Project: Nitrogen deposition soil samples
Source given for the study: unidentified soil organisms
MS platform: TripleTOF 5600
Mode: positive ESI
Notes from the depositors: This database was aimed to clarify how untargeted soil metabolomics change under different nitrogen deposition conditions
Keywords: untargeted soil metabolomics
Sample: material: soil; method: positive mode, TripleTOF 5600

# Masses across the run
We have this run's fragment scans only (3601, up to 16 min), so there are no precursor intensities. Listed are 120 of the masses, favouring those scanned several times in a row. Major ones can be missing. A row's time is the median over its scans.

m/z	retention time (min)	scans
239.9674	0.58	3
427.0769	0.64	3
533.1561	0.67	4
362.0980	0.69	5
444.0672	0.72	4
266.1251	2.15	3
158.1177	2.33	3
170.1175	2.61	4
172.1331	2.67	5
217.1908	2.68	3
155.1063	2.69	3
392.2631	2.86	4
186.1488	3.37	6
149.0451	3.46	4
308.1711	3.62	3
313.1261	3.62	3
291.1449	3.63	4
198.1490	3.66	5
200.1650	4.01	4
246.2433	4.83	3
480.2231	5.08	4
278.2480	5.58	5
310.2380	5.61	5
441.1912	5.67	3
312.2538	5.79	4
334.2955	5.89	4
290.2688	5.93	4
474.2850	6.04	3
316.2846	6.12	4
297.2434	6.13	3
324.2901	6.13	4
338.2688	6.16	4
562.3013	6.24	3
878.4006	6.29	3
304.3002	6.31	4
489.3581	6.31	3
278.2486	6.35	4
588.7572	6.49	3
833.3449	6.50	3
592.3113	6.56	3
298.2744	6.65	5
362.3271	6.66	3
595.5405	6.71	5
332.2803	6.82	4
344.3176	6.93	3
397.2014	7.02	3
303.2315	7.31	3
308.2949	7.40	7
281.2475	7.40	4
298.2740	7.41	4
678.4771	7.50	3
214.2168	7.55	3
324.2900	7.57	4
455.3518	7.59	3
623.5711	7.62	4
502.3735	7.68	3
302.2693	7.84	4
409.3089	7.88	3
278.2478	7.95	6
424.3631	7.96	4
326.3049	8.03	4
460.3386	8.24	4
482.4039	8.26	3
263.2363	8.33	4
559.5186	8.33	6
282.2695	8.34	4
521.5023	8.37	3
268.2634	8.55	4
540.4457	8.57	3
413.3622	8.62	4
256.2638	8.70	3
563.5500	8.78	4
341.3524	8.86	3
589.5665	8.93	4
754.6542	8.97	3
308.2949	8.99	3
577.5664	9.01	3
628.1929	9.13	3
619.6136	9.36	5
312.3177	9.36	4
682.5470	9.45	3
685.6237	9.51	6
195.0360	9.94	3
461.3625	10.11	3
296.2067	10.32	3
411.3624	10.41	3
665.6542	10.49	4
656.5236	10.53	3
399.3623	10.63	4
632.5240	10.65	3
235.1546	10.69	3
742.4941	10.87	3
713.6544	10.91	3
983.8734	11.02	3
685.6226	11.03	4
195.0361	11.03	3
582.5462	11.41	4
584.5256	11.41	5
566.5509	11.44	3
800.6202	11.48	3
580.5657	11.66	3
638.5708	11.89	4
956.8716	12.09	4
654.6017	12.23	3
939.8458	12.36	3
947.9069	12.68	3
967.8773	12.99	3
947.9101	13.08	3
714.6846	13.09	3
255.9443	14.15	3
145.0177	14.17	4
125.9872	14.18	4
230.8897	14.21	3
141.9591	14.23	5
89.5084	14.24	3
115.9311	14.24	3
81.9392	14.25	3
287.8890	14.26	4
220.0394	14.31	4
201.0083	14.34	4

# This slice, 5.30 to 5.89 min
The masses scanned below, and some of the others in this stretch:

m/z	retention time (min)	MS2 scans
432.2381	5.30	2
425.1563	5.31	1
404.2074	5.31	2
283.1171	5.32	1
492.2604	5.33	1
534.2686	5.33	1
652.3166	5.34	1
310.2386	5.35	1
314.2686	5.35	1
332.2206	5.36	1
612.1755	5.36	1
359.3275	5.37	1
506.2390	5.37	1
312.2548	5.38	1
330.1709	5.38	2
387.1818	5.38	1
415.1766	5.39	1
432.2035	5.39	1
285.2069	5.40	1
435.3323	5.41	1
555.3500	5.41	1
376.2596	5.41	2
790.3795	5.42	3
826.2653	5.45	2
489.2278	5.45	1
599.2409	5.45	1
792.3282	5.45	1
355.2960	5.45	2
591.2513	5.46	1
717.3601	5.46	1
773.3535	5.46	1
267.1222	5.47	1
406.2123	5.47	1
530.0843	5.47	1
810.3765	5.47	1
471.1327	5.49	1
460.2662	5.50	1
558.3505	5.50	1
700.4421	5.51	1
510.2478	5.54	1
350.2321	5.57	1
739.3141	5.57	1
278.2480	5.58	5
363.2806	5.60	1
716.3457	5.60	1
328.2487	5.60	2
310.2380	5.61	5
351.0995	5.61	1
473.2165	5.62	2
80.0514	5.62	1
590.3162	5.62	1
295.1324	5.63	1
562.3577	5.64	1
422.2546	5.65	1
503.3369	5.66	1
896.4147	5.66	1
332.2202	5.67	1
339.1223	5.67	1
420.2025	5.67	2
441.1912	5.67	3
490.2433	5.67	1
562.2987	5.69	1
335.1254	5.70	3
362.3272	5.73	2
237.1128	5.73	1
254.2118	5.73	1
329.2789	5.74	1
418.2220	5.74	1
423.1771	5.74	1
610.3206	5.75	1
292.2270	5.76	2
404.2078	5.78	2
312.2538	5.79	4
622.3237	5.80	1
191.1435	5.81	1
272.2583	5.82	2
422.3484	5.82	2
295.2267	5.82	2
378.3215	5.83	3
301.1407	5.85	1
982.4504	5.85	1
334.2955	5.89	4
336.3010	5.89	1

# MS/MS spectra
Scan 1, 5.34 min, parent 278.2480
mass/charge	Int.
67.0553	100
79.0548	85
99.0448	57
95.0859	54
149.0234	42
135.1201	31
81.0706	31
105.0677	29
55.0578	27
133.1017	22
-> Composition C18H32NO+; not identified further. This scan alone may not settle the call. Confidence 0.96.
Peaks:
- 67.0553 C5H7+
- 79.0548 C6H7+
- 81.0706 C6H9+
- 95.0859 C7H11+
- 133.1017 C10H13+

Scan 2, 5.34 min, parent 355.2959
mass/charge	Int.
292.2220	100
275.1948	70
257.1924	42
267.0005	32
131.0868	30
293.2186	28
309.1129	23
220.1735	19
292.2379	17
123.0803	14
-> Best ion formula, uncertain: C20H39N2O3+. Another ion of the same compound would help confirm this. Some main peaks are unassigned, so the spectrum may be mixed.

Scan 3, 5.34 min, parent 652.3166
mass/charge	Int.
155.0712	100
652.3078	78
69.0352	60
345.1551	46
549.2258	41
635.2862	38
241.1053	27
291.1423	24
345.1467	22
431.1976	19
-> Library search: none. No formula scored well. By mass alone: 69.0352 C4H5O+.

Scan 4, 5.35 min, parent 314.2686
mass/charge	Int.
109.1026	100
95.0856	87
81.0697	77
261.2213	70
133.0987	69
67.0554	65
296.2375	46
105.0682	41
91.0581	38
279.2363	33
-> Tentatively the lipid FA 18:2;O (C18H32O3, [M+NH4]+). Confidence 0.61.
Peaks:
- 67.0554 C5H7+
- 81.0697 C6H9+
- 95.0856 C7H11+
- 109.1026 C8H13+
- 261.2213 C18H29O+

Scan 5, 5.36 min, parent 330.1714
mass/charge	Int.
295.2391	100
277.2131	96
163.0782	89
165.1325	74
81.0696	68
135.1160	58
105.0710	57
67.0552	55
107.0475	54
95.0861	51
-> Composition C19H24NO4+; not identified further. This scan alone may not settle the call. Some main peaks are unassigned, so the spectrum may be mixed.

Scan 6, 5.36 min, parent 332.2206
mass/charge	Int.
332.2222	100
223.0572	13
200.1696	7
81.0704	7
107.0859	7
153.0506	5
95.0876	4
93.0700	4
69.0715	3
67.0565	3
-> Composition C18H31NNaO3+; not identified further. Another ion of the same compound would help confirm this.

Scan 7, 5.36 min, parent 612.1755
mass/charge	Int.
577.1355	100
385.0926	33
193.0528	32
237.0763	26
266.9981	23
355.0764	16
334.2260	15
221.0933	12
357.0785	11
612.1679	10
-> Best ion formula, uncertain: C30H30NO13+. Confidence 0.89.
Peaks:
- 237.0763 C12H13O5+
- 266.9981 C7H7O11+
- 357.0785 C22H13O5+
- 385.0926 C20H17O8+
- 577.1355 C30H25O12+
- 612.1679 C30H30NO13+ (precursor)

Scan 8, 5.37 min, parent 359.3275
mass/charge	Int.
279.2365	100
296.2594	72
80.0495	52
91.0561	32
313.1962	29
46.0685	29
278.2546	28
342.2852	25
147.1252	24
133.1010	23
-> Best ion formula, uncertain: C20H43N2O3+. The call may need more than this one scan.

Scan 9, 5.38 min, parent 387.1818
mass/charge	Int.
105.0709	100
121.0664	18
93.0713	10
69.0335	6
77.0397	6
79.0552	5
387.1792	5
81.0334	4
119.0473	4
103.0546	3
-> Ion C22H27O6+, likely [M+H]+ of C22H26O6; structure open. Confidence 0.71.
Ranked candidates for C22H26O6 [M+H]+:
- Cc1ccc(C2OC3COC(c4ccc(C)cc4)OC3C(C(O)CO)O2)cc1 0.34
- Cc1ccccc1C1(C)OC2COC(c3ccccc3)OC2C(C(O)CO)O1 0.11
- Cc1ccc(C2OCC(C(O)C(O)C3COC(c4ccc(C)cc4)O3)O2)cc1 0.06
- CC1(c2ccccc2)OC2COC(C)(c3ccccc3)OC2C(C(O)CO)O1 0.05
- Cc1ccc(C2OCC(C3OC(c4ccc(C)cc4)OC3C(O)CO)O2)cc1 0.04
- none of these 0.40
Peaks:
- 69.0335 C4H5O+
- 77.0397 C6H5+
- 79.0552 C6H7+
- 93.0713 C7H9+
- 105.0709 C8H9+
- 121.0664 C8H9O+
- 387.1792 C22H27O6+ (precursor)

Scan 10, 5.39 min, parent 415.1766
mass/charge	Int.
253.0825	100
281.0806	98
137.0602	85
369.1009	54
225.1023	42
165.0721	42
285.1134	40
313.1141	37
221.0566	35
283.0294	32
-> Best ion formula, uncertain: C23H27O7+. This scan alone may not settle the call. Some main peaks are unassigned, so the spectrum may be mixed.

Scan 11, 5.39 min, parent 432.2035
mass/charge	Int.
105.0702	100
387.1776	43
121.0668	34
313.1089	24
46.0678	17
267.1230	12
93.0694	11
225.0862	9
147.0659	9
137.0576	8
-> Best ion formula, uncertain: C23H30NO7+. Another ion of the same compound would help confirm this. Confidence 0.74.
Peaks:
- 93.0694 C7H9+
- 105.0702 C8H9+
- 147.0659 C6H11O4+
- 267.1230 C14H19O5+
- 313.1089 C18H17O5+
- 387.1776 C22H27O6+

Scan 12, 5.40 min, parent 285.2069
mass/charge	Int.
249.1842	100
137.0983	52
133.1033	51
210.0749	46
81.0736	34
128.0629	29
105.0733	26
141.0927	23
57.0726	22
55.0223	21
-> Ion C16H29O4+, likely [M+H]+ of C16H28O4; structure open. Some main peaks are unassigned, so the spectrum may be mixed.

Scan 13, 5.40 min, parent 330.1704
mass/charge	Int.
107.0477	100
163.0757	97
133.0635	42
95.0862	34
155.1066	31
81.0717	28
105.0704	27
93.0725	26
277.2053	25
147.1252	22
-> Composition C19H24NO4+; not identified further.

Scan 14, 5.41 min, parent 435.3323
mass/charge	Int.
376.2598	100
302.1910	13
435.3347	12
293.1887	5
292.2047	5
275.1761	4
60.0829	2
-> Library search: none. Candidate ion formulas, none certain: C24H43N4O3+ 0.27. Neutral losses: C3H9N to 376.2598.

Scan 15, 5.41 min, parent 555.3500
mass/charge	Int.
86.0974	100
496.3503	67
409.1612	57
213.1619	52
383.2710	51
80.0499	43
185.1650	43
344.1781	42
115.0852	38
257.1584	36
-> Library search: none. No formula scored well. By mass alone: 86.0974 C5H12N+, 80.0499 C5H6N+.

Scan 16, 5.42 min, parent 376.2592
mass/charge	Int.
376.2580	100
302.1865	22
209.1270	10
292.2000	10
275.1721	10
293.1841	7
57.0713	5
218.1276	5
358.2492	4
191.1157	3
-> [M+H]+ of C21H33N3O3; best candidate, uncertain: CC(C)(C)C(=O)Nc1cc(NC(=O)C(C)(C)C)cc(NC(=O)C(C)(C)C)c1. Confidence 0.69.
Ranked candidates for C21H33N3O3 [M+H]+:
- CC(C)(C)C(=O)Nc1cc(NC(=O)C(C)(C)C)cc(NC(=O)C(C)(C)C)c1 0.69
- none of these 0.31
Peaks:
- 57.0713 C4H9+
- 218.1276 C12H16N3O+
- 292.2000 C16H26N3O2+
- 293.1841 C16H25N2O3+
- 302.1865 C17H24N3O2+
- 358.2492 C21H32N3O2+
- 376.2580 C21H34N3O3+ (precursor)

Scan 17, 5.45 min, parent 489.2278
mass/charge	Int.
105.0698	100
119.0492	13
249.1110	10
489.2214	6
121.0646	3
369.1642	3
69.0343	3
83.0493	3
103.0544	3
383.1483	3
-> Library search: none. Candidate ion formulas, none certain: C30H33O6+ 0.45.

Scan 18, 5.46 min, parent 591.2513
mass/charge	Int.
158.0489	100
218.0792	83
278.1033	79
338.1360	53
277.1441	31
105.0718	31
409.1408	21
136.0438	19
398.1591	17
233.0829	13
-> Ion C33H36FN2O7+; neutral C33H35FN2O7, RDBE 17; structure open.
Peaks:
- 105.0718 C5H10FO+
- 338.1360 C24H17FN+

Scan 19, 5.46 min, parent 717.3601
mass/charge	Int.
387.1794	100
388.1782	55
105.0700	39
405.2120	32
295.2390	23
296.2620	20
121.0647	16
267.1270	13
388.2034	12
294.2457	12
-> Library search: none. No formula scored well.

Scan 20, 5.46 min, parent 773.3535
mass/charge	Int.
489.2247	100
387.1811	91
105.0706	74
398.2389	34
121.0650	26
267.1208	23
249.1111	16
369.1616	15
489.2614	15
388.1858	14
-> Comes out with scan 9, and together they fit one molecule, C22H26O6, as [M+H]+ there and [2M+H]+ here. So this ion is probably C44H53O12+.
Peaks:
- 105.0706 C8H9+
- 121.0650 C8H9O+
- 249.1111 C14H17O4+
- 369.1616 C29H21+
- 387.1811 C22H27O6+
- 489.2247 C30H33O6+
- 489.2614 C31H37O5+

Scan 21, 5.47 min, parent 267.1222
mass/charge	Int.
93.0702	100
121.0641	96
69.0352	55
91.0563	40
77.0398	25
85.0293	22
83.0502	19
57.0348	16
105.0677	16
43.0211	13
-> Composition C14H19O5+; not identified further. Confidence 1.00.
Ranked candidates for C14H20O6 [M+H-H2O]+:
- Cc1ccc(C2OC(CO)C(O)C(C(O)CO)O2)cc1 0.06
- Cc1ccc(C2OCC(O)C(C(O)C(O)CO)O2)cc1 0.06
- none of these 0.88
Peaks:
- 57.0348 C3H5O+
- 69.0352 C4H5O+
- 77.0398 C6H5+
- 83.0502 C5H7O+
- 85.0293 C4H5O2+
- 93.0702 C7H9+
- 121.0641 C8H9O+

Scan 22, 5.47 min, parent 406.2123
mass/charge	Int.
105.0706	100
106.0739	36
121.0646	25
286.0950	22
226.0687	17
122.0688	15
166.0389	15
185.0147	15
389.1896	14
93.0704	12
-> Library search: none. No formula scored well. By mass alone: 105.0706 C8H9+, 93.0704 C7H9+.

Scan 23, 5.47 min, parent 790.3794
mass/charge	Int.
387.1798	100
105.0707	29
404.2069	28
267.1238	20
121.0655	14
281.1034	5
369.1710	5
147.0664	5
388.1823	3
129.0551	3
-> Appears at about the same time as scan 9, and together they fit one molecule, C22H26O6, as [M+H]+ there and [2M+NH4]+ here. So this ion is probably C44H56NO12+.
Peaks:
- 105.0707 C8H9+
- 121.0655 C8H9O+
- 147.0664 C6H11O4+
- 267.1238 C14H19O5+
- 281.1034 C14H17O6+
- 369.1710 C22H25O5+
- 387.1798 C22H27O6+
- 404.2069 C22H30NO6+

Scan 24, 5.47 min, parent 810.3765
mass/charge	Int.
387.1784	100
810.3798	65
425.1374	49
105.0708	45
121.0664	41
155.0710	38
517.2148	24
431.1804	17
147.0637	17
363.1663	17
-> Likely CC(O)CC(=O)OC(C)CC(=O)OC(C)CC(=O)OC(C)CC(=O)OC(C)CC(=O)OC(C)CC(=O)OC(C)CC(=O)OC(C)CC(=O)OC(C)CC(=O)O (C36H56O19, [M+NH4]+). Confidence 0.73.
Ranked candidates for C36H56O19 [M+NH4]+:
- CC(O)CC(=O)OC(C)CC(=O)OC(C)CC(=O)OC(C)CC(=O)OC(C)CC(=O)OC(C)CC(=O)OC(C)CC(=O)OC(C)CC(=O)OC(C)CC(=O)O 0.73
- none of these 0.27
Peaks:
- 105.0708 C8H9+
- 121.0664 C8H9O+
- 155.0710 C8H11O3+
- 363.1663 C16H27O9+
- 517.2148 C20H37O15+
- 810.3798 C36H60NO19+ (precursor)

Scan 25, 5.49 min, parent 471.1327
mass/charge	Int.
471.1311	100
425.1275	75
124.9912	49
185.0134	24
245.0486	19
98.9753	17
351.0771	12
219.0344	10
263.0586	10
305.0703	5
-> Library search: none. Candidate ion formulas, none certain: C21H27O10S+ 0.43; C21H29O8P2+ 0.16. Neutral losses: CH2O2 to 425.1275.

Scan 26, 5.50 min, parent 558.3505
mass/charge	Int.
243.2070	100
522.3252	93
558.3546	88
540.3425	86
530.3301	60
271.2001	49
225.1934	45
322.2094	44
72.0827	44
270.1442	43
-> Best ion formula, uncertain: C26H48N5O8+. The call may need more than this one scan. Confidence 0.63.
Peaks:
- 243.2070 C13H27N2O2+
- 322.2094 C12H28N5O5+
- 522.3252 C26H44N5O6+
- 540.3425 C26H46N5O7+
- 558.3546 C26H48N5O8+ (precursor)

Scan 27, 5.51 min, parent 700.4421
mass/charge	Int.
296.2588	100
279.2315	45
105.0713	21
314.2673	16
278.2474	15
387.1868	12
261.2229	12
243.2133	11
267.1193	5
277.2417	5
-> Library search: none. Candidate ion formulas, none certain: C40H62NO9+ 0.15.

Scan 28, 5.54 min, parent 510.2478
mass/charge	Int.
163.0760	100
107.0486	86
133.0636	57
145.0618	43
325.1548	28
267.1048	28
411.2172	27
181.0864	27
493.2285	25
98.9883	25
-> Composition C29H36NO7+; not identified further. Confidence 0.96. Likely class: Benzene and substituted derivatives. This scan alone may not settle the call.
Peaks:
- 107.0486 C7H7O+
- 133.0636 C9H9O+
- 163.0760 C10H11O2+
- 181.0864 C10H13O3+
- 411.2172 C25H31O5+
- 493.2285 C29H33O7+

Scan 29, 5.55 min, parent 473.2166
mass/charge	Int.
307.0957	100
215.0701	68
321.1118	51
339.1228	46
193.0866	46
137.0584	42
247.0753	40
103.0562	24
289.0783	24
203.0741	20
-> Best ion formula, uncertain: C26H33O8+. Confidence 0.77.
Peaks:
- 193.0866 C11H13O3+
- 215.0701 C13H11O3+
- 247.0753 C17H11O2+
- 339.1228 C20H19O5+

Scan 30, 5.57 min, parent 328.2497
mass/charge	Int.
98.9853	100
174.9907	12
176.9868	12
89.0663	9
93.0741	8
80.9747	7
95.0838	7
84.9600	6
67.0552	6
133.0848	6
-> Composition C18H34NO4+; not identified further. This scan alone may not settle the call. Some main peaks are unassigned, so the spectrum may be mixed.

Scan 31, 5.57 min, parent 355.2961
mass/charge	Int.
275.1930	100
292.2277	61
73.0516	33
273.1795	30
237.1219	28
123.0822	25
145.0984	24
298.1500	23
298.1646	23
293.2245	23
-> Best ion formula, uncertain: C20H39N2O3+. Another ion of the same compound would help confirm this.

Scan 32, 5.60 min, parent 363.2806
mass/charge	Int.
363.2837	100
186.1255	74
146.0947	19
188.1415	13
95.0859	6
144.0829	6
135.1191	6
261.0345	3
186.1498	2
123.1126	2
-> Composition C25H35N2+; not identified further. This scan alone may not settle the call.

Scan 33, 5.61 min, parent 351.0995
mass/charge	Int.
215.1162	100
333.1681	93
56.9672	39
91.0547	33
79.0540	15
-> Best ion formula, uncertain: C19H20KO4+. Another ion of the same compound would help confirm this.

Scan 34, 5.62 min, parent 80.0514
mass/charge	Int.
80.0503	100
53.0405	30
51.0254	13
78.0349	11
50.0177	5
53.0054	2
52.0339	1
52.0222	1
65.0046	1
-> Composition C5H6N+; not identified further.

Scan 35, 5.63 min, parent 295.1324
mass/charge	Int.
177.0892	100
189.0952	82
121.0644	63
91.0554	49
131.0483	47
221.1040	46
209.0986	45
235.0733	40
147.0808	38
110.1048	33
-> Composition C19H19O3+; not identified further. This scan alone may not settle the call.

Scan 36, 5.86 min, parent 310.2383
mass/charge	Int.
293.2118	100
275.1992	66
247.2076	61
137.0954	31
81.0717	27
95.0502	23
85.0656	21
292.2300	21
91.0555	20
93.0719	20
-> Composition C18H32NO3+; not identified further. Confidence 0.99.
Peaks:
- 81.0717 C6H9+
- 85.0656 C5H9O+
- 91.0555 C7H7+
- 95.0502 C6H7O+
- 137.0954 C9H13O+
- 247.2076 C17H27O+
- 275.1992 C18H27O2+
- 292.2300 C18H30NO2+
- 293.2118 C18H29O3+

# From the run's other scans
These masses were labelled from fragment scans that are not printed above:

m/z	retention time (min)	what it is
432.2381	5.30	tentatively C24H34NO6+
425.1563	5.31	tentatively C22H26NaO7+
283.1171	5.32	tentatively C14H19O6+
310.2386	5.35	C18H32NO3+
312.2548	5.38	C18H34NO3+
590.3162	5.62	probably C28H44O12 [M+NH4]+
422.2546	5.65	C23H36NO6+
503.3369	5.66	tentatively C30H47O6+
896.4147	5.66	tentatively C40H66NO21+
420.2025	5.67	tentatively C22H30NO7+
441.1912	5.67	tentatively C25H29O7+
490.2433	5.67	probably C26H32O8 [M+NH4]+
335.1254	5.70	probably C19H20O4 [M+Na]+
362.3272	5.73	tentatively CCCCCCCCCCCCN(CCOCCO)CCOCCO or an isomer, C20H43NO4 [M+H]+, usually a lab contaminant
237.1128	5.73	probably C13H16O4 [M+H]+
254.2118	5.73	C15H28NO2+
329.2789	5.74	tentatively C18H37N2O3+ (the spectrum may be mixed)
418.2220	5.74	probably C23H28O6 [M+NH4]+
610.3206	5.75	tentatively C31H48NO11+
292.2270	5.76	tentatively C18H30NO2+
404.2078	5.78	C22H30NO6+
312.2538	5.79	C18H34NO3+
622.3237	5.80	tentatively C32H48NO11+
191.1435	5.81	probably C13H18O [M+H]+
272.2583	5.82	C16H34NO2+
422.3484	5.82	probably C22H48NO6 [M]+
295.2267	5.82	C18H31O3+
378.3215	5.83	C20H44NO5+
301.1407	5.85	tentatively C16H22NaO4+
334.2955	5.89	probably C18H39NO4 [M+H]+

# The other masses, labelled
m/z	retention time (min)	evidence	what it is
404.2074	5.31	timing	probably [M+NH4]+ of the molecule that gives 387.1818 (C22H26O6)
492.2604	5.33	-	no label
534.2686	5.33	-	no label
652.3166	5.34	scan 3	no label
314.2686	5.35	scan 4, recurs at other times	tentatively FA 18:2;O, C18H32O3 [M+NH4]+ (perhaps background, or a peak's tail)
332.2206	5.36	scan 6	probably C18H31NNaO3+
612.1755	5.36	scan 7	tentatively C30H30NO13+
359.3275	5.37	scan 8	tentatively C20H43N2O3+
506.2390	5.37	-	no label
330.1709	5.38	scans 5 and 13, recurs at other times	probably C19H24NO4+ (the spectrum may be mixed) (perhaps background, or a peak's tail)
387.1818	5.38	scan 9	probably C22H26O6 [M+H]+
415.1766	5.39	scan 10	tentatively C23H27O7+ (the spectrum may be mixed)
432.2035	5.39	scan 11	tentatively C23H30NO7+
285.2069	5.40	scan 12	probably C16H28O4 [M+H]+ (the spectrum may be mixed)
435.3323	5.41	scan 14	no label
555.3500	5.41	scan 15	no label
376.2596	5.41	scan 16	tentatively CC(C)(C)C(=O)Nc1cc(NC(=O)C(C)(C)C)cc(NC(=O)C(C)(C)C)c1, C21H33N3O3 [M+H]+, usually a lab contaminant
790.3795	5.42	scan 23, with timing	probably [2M+NH4]+ of the molecule that gives 387.1818 (C22H26O6)
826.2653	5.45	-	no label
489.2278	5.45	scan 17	no label
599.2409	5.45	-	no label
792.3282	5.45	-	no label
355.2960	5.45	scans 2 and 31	tentatively C20H39N2O3+ (the spectrum may be mixed)
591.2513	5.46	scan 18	C33H36FN2O7+
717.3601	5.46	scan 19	no label
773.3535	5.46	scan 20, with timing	probably [2M+H]+ of the molecule that gives 387.1818 (C22H26O6)
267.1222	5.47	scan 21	C14H19O5+
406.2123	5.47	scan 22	no label
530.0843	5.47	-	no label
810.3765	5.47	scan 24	likely CC(O)CC(=O)OC(C)CC(=O)OC(C)CC(=O)OC(C)CC(=O)OC(C)CC(=O)OC(C)CC(=O)OC(C)CC(=O)OC(C)CC(=O)OC(C)CC(=O)O, C36H56O19 [M+NH4]+, usually a lab contaminant
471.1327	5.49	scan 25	no label
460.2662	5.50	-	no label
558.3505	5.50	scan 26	tentatively C26H48N5O8+
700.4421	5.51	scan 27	no label
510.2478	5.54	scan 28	probably C29H36NO7+
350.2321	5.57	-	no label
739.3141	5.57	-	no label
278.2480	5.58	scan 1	probably C18H32NO+
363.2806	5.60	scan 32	probably C25H35N2+
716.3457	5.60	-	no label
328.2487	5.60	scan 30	probably C18H34NO4+ (the spectrum may be mixed)
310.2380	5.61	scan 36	C18H32NO3+
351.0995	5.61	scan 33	tentatively C19H20KO4+
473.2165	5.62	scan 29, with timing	probably [M+H]+ of the molecule that gives 490.2433 (C26H32O8)
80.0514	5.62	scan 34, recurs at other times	probably C5H6N+ (perhaps background, or a peak's tail)
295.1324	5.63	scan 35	probably C19H19O3+
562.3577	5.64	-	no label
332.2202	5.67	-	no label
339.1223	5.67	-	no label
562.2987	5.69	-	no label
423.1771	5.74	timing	probably [M+Na]+ of the molecule that gives 418.2220 (C23H28O6)
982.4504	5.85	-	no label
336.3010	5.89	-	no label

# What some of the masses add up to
- At 5.38 min, 4 masses probably come from one molecule, C22H26O6: 387.1818 [M+H]+, 404.2074 [M+NH4]+, 773.3535 [2M+H]+ and 790.3795 [2M+NH4]+.
- At 5.67 min, 2 masses probably come from one molecule, C26H32O8: 490.2433 [M+NH4]+ and 473.2165 [M+H]+.
- At 5.74 min, 2 masses probably come from one molecule, C23H28O6: 418.2220 [M+NH4]+ and 423.1771 [M+Na]+.